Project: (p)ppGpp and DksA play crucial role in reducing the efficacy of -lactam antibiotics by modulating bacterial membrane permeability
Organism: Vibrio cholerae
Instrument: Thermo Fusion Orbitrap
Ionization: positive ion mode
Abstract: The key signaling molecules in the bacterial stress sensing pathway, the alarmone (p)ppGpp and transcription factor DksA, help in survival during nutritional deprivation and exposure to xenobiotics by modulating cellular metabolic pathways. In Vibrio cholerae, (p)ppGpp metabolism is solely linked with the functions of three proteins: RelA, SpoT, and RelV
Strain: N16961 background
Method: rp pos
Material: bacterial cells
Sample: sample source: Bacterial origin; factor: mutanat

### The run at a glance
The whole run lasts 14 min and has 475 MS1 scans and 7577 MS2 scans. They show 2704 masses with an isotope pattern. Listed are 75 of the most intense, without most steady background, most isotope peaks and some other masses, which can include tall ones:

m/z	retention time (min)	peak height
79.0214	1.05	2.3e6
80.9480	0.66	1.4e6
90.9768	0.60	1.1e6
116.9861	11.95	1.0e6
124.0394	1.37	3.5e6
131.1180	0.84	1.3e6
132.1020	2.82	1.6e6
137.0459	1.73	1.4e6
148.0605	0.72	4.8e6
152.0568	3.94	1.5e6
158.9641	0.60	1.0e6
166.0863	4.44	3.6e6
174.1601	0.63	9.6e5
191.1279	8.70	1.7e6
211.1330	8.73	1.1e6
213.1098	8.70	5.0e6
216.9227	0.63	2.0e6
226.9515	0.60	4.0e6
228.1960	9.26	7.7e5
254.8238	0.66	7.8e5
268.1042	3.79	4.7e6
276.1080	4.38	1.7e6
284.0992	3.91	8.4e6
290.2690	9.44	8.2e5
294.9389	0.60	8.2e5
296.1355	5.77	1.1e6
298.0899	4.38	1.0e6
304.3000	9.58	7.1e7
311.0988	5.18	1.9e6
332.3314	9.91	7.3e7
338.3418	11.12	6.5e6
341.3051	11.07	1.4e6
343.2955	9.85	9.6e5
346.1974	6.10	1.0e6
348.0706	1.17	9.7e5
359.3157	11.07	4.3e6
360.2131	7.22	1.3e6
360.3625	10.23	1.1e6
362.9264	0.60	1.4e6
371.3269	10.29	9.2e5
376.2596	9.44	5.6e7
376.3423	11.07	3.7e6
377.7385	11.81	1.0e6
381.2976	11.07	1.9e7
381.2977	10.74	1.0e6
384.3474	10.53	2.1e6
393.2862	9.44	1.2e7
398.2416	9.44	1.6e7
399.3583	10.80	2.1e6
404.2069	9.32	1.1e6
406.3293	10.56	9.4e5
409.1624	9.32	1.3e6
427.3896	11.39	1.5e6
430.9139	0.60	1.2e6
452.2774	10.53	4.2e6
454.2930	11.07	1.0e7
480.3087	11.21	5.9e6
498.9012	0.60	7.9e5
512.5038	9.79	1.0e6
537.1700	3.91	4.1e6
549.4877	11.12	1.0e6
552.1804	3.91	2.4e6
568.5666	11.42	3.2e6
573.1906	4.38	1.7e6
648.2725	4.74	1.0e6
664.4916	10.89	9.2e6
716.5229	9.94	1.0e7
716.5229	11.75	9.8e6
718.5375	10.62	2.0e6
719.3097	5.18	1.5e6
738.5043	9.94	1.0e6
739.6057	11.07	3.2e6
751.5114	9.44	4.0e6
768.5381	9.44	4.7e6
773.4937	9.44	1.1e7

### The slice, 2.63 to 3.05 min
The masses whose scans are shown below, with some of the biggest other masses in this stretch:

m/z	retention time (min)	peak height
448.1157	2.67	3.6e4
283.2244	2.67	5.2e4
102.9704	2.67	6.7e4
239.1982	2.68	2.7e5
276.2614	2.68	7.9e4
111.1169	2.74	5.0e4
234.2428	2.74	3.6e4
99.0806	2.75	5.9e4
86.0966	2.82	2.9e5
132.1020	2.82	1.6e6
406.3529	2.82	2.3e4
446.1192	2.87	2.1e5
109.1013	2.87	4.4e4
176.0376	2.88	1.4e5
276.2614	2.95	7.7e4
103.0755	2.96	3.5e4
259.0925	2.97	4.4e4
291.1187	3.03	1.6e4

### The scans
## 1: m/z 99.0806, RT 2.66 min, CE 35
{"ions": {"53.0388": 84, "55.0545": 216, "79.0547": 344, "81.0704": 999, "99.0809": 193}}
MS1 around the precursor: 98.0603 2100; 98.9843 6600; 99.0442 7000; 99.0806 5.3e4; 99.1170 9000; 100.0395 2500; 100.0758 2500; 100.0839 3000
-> Likely formula C6H10O ([M+H]+, ion C6H11O+).
Chance of each structure for C6H10O [M+H]+:
Cyclohexanone, O=C1CCCCC1 22%
3-methylcyclopentanone, CC1CCC(=O)C1 8%
4-hexen-3-one, CC=CC(=O)CC 7%
other 63%
Fragment ions:
53.0388 C4H5+ (C2H6O lost)
55.0545 C4H7+ (C2H4O lost)
81.0704 C6H9+ (H2O lost)
99.0809 precursor

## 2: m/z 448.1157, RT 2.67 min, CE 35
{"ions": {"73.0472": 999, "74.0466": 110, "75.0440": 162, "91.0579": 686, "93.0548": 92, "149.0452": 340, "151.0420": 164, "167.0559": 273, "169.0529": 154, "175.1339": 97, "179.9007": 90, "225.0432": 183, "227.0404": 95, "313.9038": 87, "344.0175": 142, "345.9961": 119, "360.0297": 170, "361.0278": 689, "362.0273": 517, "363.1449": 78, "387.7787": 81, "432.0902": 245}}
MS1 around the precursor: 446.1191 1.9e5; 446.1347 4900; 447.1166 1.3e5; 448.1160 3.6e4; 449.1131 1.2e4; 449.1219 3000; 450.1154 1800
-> Reads as metal adduct ion.

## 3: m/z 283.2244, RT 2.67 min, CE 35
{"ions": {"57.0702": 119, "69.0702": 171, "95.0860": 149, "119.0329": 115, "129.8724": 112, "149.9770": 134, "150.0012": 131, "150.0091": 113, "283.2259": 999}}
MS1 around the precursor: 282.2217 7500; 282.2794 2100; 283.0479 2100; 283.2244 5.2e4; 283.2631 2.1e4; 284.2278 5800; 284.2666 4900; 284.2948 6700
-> Ion formula C15H32NaO3+; adduct and structure open. This ion alone may not settle the call.

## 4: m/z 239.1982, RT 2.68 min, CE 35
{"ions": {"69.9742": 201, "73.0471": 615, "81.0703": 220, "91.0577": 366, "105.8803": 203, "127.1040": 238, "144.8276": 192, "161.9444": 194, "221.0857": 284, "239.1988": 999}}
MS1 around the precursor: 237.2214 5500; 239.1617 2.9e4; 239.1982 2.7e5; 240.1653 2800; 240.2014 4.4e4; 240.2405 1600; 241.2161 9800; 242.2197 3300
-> Reads as siloxane background ion. This scan alone may not settle the call.

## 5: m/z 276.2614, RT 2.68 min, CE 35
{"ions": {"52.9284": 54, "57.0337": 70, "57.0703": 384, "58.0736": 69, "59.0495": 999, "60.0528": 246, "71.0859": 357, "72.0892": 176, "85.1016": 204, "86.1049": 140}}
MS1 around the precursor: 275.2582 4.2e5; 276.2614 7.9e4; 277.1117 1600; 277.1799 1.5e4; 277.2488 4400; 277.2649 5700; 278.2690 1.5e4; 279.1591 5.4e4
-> Likely formula C16H34O3 ([M+H]+, ion C16H35O3+). The selected precursor is its M+1 isotope peak.

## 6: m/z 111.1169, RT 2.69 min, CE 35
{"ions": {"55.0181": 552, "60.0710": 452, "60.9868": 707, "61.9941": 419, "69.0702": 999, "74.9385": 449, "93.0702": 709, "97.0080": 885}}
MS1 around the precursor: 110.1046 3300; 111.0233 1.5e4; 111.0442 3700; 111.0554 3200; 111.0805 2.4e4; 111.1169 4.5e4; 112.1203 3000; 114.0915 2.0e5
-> Tentative composition C8H15+. Much of the strong signal is not assigned to this ion. The spectrum may be mixed.

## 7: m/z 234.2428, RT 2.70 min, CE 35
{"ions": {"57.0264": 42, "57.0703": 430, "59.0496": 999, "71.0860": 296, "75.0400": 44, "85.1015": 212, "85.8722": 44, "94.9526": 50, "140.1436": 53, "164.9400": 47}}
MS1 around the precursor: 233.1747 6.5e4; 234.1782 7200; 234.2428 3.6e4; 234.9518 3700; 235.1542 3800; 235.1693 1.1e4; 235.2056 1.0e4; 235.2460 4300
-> Likely formula C13H28O2 ([M+NH4]+, ion C13H32NO2+). Likely class: Organooxygen compounds.
Fragment ions:
57.0703 C4H9+
59.0496 C3H7O+
71.0860 C5H11+
85.1015 C6H13+

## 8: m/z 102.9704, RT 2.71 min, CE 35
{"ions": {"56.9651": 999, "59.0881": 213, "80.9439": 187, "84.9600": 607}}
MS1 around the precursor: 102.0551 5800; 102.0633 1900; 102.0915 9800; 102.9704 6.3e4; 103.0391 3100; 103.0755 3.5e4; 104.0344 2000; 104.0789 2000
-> Reads as inorganic or metal-containing ion.

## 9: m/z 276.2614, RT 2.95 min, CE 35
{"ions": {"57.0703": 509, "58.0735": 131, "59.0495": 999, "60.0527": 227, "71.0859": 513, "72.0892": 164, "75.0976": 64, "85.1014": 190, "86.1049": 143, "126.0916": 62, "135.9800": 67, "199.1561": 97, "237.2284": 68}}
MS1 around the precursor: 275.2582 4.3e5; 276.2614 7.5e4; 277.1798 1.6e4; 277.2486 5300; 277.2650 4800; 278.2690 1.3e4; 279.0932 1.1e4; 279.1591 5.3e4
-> Likely formula C16H34O3 ([M+H]+, ion C16H35O3+). The selected precursor is its M+1 isotope peak.

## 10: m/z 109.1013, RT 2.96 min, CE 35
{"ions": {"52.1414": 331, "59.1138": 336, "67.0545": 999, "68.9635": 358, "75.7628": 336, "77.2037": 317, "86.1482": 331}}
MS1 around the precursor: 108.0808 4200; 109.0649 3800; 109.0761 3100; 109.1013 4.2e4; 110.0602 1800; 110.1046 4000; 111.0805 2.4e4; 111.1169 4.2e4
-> Ion formula C8H13+; adduct and structure open. This scan alone may not settle the call. Much of the strong signal is not assigned to this ion.

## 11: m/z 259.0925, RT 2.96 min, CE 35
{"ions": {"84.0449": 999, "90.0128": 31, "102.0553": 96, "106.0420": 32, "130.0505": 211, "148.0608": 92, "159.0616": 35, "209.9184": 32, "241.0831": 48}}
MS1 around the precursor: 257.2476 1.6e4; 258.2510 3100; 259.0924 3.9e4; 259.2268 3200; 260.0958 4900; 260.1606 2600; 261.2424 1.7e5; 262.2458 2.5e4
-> [M+H-H2O]+ of C10H16N2O7; a weak lead is Glu-glu, NC(CCC(=O)O)C(=O)NC(CCC(=O)O)C(=O)O or something close to it. Likely class: Carboxylic acids and derivatives.
Fragment ions:
84.0449 C4H6NO+
102.0553 C4H8NO2+
130.0505 C5H8NO3+
148.0608 C5H10NO4+
241.0831 C10H13N2O5+ (H2O lost)

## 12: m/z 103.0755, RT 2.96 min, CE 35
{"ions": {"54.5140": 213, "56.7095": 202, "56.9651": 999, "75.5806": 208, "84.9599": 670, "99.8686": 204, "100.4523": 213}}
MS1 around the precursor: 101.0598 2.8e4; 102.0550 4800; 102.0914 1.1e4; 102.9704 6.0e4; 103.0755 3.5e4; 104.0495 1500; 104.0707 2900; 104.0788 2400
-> Likely formula C5H10O2 ([M+H]+, ion C5H11O2+). Much of the strong signal is not assigned to this ion. The spectrum may be mixed.

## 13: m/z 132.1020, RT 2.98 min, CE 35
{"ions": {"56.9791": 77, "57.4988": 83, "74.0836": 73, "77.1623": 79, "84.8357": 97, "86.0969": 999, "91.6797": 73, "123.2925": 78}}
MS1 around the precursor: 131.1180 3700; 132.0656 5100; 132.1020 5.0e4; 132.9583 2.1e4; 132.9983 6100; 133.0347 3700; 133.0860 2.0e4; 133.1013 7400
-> Likely formula C6H13NO2 ([M+H]+, ion C6H14NO2+). Likely class: Carboxylic acids and derivatives.
Chance of each structure for C6H13NO2 [M+H]+:
Isoleucine, CCC(C)C(N)C(=O)O 27%
Leucine, CC(C)CC(N)C(=O)O 6%
other 67%
Fragment ions:
86.0969 C5H12N+ (CH2O2 lost)

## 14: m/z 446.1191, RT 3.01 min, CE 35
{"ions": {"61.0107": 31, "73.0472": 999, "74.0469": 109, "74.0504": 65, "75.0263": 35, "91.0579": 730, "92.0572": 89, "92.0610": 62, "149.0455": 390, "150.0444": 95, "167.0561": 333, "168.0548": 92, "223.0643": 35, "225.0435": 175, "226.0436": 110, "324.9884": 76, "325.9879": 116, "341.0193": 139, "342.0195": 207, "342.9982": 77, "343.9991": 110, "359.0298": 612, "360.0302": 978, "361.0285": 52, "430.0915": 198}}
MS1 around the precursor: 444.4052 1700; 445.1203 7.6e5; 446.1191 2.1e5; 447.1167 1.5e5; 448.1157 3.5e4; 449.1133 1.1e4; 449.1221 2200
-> Reads as siloxane background ion.

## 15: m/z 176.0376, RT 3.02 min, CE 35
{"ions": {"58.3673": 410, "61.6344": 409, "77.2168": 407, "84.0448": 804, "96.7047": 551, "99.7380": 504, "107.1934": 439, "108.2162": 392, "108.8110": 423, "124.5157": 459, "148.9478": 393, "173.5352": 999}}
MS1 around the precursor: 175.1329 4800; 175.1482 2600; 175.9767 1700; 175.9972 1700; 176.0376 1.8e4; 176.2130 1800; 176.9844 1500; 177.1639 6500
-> Ion formula C6H10NO3S+; adduct and structure open. This scan alone may not settle the call. Much of the strong signal is not assigned to this ion.

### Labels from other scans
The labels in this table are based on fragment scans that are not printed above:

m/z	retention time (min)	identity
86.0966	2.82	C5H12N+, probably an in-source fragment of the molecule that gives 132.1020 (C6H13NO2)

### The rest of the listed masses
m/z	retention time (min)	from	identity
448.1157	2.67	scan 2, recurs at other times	probably a metal adduct ion (perhaps background, or a peak's tail)
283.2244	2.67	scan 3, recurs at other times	probably C15H32NaO3+ (perhaps background, or a peak's tail)
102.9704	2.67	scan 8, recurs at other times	probably an inorganic or metal-containing ion (perhaps background, or a peak's tail)
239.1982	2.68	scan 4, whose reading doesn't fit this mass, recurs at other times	unknown (perhaps background, or a peak's tail)
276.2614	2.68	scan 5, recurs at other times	perhaps an isotope peak of C16H35O3+ (perhaps background, or a peak's tail)
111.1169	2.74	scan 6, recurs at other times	tentatively C8H15+ (the spectrum may be mixed) (perhaps background, or a peak's tail)
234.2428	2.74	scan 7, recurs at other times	probably C13H28O2 [M+NH4]+ (perhaps background, or a peak's tail)
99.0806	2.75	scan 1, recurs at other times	probably C6H10O [M+H]+ (perhaps background, or a peak's tail)
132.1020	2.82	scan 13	probably C6H13NO2 [M+H]+
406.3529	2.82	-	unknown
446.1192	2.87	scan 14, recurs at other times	probably a siloxane background ion (perhaps background, or a peak's tail)
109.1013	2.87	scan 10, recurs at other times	probably C8H13+ (the spectrum may be mixed) (perhaps background, or a peak's tail)
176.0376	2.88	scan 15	probably C6H10NO3S+ (the spectrum may be mixed)
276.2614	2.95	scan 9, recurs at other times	perhaps an isotope peak of C16H35O3+ (perhaps background, or a peak's tail)
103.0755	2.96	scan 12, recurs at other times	probably C5H10O2 [M+H]+ (the spectrum may be mixed) (perhaps background, or a peak's tail)
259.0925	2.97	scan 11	tentatively Glu-glu or an isomer, C10H16N2O7 [M+H-H2O]+
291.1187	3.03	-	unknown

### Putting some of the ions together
- At 2.82 min, 2 masses probably come from one molecule, C6H13NO2: 132.1020 [M+H]+ and 86.0966 fragment.